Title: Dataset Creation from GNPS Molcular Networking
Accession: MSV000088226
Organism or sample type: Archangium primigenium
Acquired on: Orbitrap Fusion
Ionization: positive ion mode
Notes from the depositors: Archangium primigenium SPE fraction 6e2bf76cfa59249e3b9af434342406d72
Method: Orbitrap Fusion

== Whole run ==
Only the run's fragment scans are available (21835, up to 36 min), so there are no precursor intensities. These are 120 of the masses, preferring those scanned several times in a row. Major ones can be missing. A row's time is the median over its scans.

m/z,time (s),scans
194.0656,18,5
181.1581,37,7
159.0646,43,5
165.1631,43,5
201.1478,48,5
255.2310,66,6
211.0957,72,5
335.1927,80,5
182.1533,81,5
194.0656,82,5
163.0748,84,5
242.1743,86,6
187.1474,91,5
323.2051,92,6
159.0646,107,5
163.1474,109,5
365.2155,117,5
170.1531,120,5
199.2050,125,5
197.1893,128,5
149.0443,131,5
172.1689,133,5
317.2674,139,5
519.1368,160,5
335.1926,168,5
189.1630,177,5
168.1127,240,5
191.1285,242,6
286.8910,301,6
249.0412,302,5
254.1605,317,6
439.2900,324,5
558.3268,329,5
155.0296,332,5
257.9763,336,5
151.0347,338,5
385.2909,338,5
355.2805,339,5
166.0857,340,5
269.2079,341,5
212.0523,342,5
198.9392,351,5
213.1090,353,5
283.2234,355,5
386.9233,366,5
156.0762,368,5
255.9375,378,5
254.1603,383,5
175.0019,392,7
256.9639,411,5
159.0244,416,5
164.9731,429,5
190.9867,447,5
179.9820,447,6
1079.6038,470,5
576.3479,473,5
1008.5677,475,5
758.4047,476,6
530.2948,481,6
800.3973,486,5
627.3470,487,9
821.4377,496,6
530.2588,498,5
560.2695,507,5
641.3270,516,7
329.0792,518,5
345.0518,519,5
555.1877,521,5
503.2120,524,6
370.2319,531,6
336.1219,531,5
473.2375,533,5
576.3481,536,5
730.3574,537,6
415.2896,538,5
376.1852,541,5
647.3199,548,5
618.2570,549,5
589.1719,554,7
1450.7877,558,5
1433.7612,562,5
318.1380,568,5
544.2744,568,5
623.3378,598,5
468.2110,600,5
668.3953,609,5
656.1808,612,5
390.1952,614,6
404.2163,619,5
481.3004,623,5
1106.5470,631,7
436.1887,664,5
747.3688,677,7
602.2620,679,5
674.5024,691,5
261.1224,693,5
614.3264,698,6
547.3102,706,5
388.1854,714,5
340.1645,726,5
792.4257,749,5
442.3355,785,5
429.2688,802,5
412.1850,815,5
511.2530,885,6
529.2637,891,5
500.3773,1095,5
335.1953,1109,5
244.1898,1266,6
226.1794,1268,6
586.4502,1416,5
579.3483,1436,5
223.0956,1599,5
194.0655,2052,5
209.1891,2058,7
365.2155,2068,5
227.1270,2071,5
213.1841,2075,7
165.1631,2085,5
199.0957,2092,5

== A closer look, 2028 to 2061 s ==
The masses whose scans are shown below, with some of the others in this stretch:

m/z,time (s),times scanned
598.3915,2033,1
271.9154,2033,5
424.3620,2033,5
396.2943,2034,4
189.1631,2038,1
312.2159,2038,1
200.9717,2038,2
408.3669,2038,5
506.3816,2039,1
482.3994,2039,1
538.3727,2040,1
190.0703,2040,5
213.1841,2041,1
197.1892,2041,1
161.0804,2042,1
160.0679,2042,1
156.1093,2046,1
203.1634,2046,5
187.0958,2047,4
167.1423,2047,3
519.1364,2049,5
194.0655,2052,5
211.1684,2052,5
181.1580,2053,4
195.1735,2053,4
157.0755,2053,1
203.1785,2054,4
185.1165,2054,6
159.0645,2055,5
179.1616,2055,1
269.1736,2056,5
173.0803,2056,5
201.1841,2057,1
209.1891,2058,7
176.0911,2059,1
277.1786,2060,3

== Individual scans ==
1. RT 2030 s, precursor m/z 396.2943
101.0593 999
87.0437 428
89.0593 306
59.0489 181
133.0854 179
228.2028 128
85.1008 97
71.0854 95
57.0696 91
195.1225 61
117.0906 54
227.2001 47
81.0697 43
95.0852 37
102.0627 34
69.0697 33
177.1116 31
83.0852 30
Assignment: Likely formula C19H38O7 ([M+NH4]+, ion C19H42NO7+). (p = 0.83).
Assigned peaks:
57.0696 C4H9+
59.0489 C3H7O+
71.0854 C5H11+
81.0697 C6H9+
85.1008 C6H13+
87.0437 C4H7O2+
89.0593 C4H9O2+
101.0593 C5H9O2+
117.0906 C6H13O2+
133.0854 C6H13O3+
195.1225 C8H19O5+

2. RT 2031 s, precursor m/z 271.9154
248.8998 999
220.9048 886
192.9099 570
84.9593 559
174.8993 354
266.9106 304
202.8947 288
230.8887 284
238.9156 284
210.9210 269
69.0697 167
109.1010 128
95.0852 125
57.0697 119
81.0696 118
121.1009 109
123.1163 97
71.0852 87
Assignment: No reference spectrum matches. No confident formula. Fragments with one fitting formula: 71.0852 C5H11+, 69.0697 C5H9+, 57.0697 C4H9+.

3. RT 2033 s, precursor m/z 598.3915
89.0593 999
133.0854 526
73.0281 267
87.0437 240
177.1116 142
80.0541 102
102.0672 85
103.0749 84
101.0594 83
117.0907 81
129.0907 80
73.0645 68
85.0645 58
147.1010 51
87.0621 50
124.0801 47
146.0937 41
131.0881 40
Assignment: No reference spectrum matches. Candidate ion formulas, none certain: C32H56NO9+ 0.24. Fragments with one fitting formula: 147.1010 C7H15O3+, 133.0854 C6H13O3+, 129.0907 C7H13O2+, 117.0907 C6H13O2+, 103.0749 C5H11O2+, 101.0594 C5H9O2+, 89.0593 C4H9O2+, 87.0437 C4H7O2+, 85.0645 C5H9O+, 73.0645 C4H9O+, 73.0281 C3H5O2+.

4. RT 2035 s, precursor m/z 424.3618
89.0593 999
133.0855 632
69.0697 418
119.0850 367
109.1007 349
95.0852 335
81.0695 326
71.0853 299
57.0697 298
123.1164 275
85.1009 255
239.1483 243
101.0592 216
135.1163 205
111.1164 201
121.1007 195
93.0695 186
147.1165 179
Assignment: [M+NH4]+ of C22H46O6; probably Laureth-5, CCCCCCCCCCCCOCCOCCOCCOCCOCCO or a near isomer. (p = 0.76).
Structure candidates for C22H46O6 [M+NH4]+, most likely first:
Laureth-5, CCCCCCCCCCCCOCCOCCOCCOCCOCCO 26%
CCCCCCC(C)CCCCOCCOCCOCCOCCOCCO 3%
CCCCCCCCC(C)CCOCCOCCOCCOCCOCCO 3%
other 68%
Assigned peaks:
57.0697 C4H9+
69.0697 C5H9+
71.0853 C5H11+
81.0695 C6H9+
85.1009 C6H13+
93.0695 C7H9+
95.0852 C7H11+
101.0592 C5H9O2+
109.1007 C8H13+
111.1164 C8H15+
119.0850 C9H11+
121.1007 C9H13+
123.1164 C9H15+
135.1163 C10H15+
147.1165 C11H15+
239.1483 C10H23O6+

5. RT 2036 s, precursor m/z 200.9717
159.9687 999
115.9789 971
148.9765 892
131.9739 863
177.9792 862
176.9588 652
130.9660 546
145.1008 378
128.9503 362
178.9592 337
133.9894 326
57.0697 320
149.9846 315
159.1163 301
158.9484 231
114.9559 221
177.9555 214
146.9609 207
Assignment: Likely inorganic or metal-containing ion. (p = 0.80)

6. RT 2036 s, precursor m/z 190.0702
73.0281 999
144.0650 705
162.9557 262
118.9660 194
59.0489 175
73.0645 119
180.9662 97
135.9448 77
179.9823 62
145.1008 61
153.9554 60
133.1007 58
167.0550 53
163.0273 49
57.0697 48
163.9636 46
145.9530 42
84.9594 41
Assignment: Likely formula C7H11NO5 ([M+H]+, ion C7H12NO5+). (p = 0.88).
Assigned peaks:
57.0697 C4H9+
59.0489 C3H7O+
73.0281 C3H5O2+
73.0645 C4H9O+
144.0650 C6H10NO3+

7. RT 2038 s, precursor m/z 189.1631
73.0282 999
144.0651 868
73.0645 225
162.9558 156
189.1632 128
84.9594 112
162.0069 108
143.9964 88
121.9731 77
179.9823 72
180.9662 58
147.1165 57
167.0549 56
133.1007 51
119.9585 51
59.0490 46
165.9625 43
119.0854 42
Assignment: Ion formula probably C14H21+. May be an in-source fragment. Some main peaks are unassigned, so the spectrum may be mixed.

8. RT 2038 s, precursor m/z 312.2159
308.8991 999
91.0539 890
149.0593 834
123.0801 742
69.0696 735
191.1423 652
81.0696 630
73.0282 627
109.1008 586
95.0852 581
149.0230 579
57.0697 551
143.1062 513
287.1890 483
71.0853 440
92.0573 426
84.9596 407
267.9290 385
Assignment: Ion formula probably C17H30NO4+. (p = 0.84).
Assigned peaks:
57.0697 C4H9+
69.0696 C5H9+
71.0853 C5H11+
73.0282 C3H5O2+
81.0696 C6H9+
91.0539 C7H7+
95.0852 C7H11+
109.1008 C8H13+
123.0801 C8H11O+
143.1062 C8H15O2+
149.0230 C8H5O3+
149.0593 C9H9O2+
191.1423 C13H19O+

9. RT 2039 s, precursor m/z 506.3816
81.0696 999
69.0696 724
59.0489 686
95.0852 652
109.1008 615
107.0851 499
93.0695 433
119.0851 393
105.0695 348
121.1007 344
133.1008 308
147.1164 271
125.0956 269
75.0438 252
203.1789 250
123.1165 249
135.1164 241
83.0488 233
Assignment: The ion is C30H52NO5+. (p = 0.95).
Assigned peaks:
59.0489 C3H7O+
69.0696 C5H9+
75.0438 C3H7O2+
81.0696 C6H9+
83.0488 C5H7O+
93.0695 C7H9+
95.0852 C7H11+
105.0695 C8H9+
107.0851 C8H11+
109.1008 C8H13+
119.0851 C9H11+
121.1007 C9H13+
123.1165 C9H15+
125.0956 C8H13O+
133.1008 C10H13+
135.1164 C10H15+
147.1164 C11H15+
203.1789 C15H23+

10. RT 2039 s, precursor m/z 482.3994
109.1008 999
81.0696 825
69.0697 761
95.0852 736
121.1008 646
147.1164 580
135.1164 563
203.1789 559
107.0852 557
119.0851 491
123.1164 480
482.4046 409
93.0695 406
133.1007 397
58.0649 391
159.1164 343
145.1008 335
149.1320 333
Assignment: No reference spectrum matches. No confident formula. Fragments with one fitting formula: 159.1164 C12H15+, 149.1320 C11H17+, 147.1164 C11H15+, 145.1008 C11H13+, 135.1164 C10H15+, 133.1007 C10H13+, 123.1164 C9H15+, 121.1008 C9H13+, 119.0851 C9H11+, 109.1008 C8H13+, 107.0852 C8H11+, 95.0852 C7H11+, 93.0695 C7H9+, 81.0696 C6H9+, 69.0697 C5H9+, 58.0649 C3H8N+.

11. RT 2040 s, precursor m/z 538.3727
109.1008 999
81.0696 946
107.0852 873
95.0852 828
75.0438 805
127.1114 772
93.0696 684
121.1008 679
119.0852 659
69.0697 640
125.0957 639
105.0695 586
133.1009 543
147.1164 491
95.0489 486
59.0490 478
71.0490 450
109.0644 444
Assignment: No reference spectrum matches. Candidate ion formulas, none certain: C30H52NO7+ 0.63. Under C30H52NO7+: fragments: 147.1164 C11H15+, 133.1009 C10H13+, 127.1114 C8H15O+, 125.0957 C8H13O+, 121.1008 C9H13+, 119.0852 C9H11+, 109.1008 C8H13+, 109.0644 C7H9O+, 107.0852 C8H11+, 105.0695 C8H9+, 95.0852 C7H11+, 95.0489 C6H7O+, 93.0696 C7H9+, 81.0696 C6H9+, 75.0438 C3H7O2+, 71.0490 C4H7O+, 69.0697 C5H9+, 59.0490 C3H7O+.

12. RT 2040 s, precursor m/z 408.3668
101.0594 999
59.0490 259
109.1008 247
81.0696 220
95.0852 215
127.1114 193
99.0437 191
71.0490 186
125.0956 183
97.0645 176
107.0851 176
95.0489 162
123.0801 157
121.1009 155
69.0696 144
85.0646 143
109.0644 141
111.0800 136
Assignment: Likely formula C22H46O5 ([M+NH4]+, ion C22H50NO5+). A better scan would help confirm this. (p = 0.85).
Structure candidates for C22H46O5 [M+NH4]+, most likely first:
2-[2-[2-(2-tetradecoxyethoxy)ethoxy]ethoxy]ethanol, CCCCCCCCCCCCCCOCCOCCOCCOCCO 38%
other 62%
Assigned peaks:
59.0490 C3H7O+
69.0696 C5H9+
71.0490 C4H7O+
81.0696 C6H9+
85.0646 C5H9O+
95.0489 C6H7O+
95.0852 C7H11+
97.0645 C6H9O+
99.0437 C5H7O2+
101.0594 C5H9O2+
107.0851 C8H11+
109.0644 C7H9O+
109.1008 C8H13+
111.0800 C7H11O+
121.1009 C9H13+
123.0801 C8H11O+
125.0956 C8H13O+
127.1114 C8H15O+

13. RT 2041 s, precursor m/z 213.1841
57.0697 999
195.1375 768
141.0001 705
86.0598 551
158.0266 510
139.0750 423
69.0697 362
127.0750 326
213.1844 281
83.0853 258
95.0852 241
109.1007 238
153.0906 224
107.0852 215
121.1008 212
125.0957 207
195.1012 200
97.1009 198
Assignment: Likely formula C13H24O2 ([M+H]+, ion C13H25O2+). (p = 0.99).
Assigned peaks:
57.0697 C4H9+
69.0697 C5H9+
83.0853 C6H11+
95.0852 C7H11+
97.1009 C7H13+
107.0852 C8H11+
109.1007 C8H13+
125.0957 C8H13O+
127.0750 C7H11O2+
213.1844 C13H25O2+ (precursor)

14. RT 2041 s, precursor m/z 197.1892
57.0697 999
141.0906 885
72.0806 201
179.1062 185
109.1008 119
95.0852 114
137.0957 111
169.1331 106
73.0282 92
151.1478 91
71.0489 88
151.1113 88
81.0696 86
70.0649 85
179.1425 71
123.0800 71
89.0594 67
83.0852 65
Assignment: The ion is C13H25O+.

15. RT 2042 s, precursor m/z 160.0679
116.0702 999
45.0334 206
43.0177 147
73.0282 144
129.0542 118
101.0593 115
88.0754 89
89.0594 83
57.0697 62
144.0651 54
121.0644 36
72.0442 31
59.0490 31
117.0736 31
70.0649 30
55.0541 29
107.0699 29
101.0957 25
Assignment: Ion formula probably C7H11O4+. What was isolated is the M+1 isotope of that ion.

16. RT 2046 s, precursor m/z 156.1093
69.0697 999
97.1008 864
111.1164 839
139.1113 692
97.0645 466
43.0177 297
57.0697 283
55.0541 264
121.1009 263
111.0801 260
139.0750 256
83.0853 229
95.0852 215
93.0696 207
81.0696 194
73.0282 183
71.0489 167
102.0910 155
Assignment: Likely formula C9H14O2 ([M+H]+, ion C9H15O2+). What was isolated is the M+1 isotope of that ion. (p = 0.91)

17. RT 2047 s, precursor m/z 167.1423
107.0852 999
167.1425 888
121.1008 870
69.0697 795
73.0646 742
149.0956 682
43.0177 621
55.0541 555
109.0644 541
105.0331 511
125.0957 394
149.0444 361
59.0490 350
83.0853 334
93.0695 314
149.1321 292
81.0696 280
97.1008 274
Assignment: The ion is C11H19O+. (p = 1.00).
Assigned peaks:
43.0177 C2H3O+
55.0541 C4H7+
59.0490 C3H7O+
69.0697 C5H9+
73.0646 C4H9O+
81.0696 C6H9+
83.0853 C6H11+
93.0695 C7H9+
97.1008 C7H13+
107.0852 C8H11+
109.0644 C7H9O+
121.1008 C9H13+
125.0957 C8H13O+
149.1321 C11H17+
167.1425 C11H19O+ (precursor)

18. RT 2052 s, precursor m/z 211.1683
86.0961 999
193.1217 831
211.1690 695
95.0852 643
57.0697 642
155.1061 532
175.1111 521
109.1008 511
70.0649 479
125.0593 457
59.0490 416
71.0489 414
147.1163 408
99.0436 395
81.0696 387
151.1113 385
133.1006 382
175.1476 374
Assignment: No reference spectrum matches. No confident formula. Precursor loses 2 H2O to 175.1476, C4H8 to 155.1061. Fragments with one fitting formula: 155.1061 C9H15O2+, 151.1113 C10H15O+, 125.0593 C7H9O2+, 109.1008 C8H13+, 99.0436 C5H7O2+, 95.0852 C7H11+, 81.0696 C6H9+, 71.0489 C4H7O+, 59.0490 C3H7O+, 57.0697 C4H9+.

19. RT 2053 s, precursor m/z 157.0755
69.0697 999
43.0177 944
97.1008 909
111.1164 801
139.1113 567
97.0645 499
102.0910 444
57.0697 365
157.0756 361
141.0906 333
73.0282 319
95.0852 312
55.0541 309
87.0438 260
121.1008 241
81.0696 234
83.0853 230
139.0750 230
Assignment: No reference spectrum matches. No confident formula. Fragments with one fitting formula: 55.0541 C4H7+.

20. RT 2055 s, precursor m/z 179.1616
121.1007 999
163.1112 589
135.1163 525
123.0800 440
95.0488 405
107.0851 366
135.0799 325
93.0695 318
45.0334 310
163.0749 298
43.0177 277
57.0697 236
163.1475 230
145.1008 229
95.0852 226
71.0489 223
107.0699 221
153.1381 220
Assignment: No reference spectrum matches. No confident formula.

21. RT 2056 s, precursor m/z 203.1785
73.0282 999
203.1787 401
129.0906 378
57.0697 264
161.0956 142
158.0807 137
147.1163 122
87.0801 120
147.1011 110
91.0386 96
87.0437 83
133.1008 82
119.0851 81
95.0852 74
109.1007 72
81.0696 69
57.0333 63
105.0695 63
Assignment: Ion formula probably C15H23+. Some main peaks are unassigned, so the spectrum may be mixed.

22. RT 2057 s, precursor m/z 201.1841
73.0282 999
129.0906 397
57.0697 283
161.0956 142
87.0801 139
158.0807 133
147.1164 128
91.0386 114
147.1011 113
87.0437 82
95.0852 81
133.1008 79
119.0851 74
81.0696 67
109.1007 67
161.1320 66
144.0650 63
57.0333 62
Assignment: Likely formula C12H24O2 ([M+H]+, ion C12H25O2+). (p = 0.70).
Assigned peaks:
57.0333 C3H5O+
57.0697 C4H9+
73.0282 C3H5O2+
81.0696 C6H9+
87.0437 C4H7O2+
87.0801 C5H11O+
95.0852 C7H11+
109.1007 C8H13+
129.0906 C7H13O2+

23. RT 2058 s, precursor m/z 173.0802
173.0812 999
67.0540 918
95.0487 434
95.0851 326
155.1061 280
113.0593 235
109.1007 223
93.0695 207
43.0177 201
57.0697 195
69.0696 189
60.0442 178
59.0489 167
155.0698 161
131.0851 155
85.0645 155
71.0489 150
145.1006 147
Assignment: The ion is C8H13O4+. (p = 1.00).
Assigned peaks:
43.0177 C2H3O+
57.0697 C4H9+
59.0489 C3H7O+
67.0540 C5H7+
69.0696 C5H9+
71.0489 C4H7O+
85.0645 C5H9O+
93.0695 C7H9+
95.0487 C6H7O+
95.0851 C7H11+
113.0593 C6H9O2+
155.0698 C8H11O3+
173.0812 C8H13O4+ (precursor)

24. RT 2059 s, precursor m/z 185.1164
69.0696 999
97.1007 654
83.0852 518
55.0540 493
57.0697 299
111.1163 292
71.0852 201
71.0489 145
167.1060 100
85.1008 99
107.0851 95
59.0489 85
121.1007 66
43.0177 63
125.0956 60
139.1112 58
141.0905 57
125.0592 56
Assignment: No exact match. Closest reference: FA 13:1;O2 ([M+H-H2O]+ 227.1642), shifted by -42.0470 (-C3H6). Ion formula C10H17O3+. The link is tentative.
Assigned peaks:
43.0177 C2H3O+
55.0540 C4H7+
57.0697 C4H9+
69.0696 C5H9+
71.0489 C4H7O+
71.0852 C5H11+
83.0852 C6H11+
85.1008 C6H13+
97.1007 C7H13+
107.0851 C8H11+
111.1163 C8H15+
121.1007 C9H13+
125.0956 C8H13O+
139.1112 C9H15O+

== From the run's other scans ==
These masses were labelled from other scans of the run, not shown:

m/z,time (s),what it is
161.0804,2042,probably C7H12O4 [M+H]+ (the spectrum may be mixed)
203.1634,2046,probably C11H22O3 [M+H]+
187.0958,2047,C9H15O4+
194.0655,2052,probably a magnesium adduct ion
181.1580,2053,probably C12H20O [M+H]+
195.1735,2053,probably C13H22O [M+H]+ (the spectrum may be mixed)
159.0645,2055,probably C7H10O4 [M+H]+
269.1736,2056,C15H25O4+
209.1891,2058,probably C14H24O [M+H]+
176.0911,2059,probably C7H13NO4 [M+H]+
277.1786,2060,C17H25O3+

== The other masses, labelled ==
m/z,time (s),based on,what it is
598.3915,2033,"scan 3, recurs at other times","not assigned (perhaps background, or a peak's tail)"
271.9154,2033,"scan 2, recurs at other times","not assigned (perhaps background, or a peak's tail)"
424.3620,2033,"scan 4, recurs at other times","likely Laureth-5 or an isomer, C22H46O6 [M+NH4]+, usually a lab contaminant (perhaps background, or a peak's tail)"
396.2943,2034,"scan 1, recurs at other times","probably C19H38O7 [M+NH4]+ (perhaps background, or a peak's tail)"
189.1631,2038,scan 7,tentatively C14H21+ (the spectrum may be mixed)
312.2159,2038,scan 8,tentatively C17H30NO4+
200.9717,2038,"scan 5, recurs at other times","probably an inorganic or metal-containing ion (perhaps background, or a peak's tail)"
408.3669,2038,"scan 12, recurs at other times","probably C22H46O5 [M+NH4]+ (perhaps background, or a peak's tail)"
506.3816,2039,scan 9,C30H52NO5+
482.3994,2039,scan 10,not assigned
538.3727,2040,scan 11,not assigned
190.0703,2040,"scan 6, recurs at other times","probably C7H11NO5 [M+H]+ (perhaps background, or a peak's tail)"
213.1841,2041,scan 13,probably C13H24O2 [M+H]+
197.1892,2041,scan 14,probably C13H25O+
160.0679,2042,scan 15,perhaps an isotope peak of C7H11O4+
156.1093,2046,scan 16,perhaps an isotope peak of C9H15O2+
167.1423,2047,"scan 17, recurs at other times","C11H19O+ (perhaps background, or a peak's tail)"
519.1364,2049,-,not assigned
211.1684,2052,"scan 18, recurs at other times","not assigned (perhaps background, or a peak's tail)"
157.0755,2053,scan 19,not assigned
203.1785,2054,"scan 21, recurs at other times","tentatively C15H23+ (the spectrum may be mixed) (perhaps background, or a peak's tail)"
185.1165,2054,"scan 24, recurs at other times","C10H17O3+ (perhaps background, or a peak's tail)"
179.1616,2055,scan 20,not assigned
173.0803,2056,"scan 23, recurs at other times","C8H13O4+ (perhaps background, or a peak's tail)"
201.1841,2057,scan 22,probably C12H24O2 [M+H]+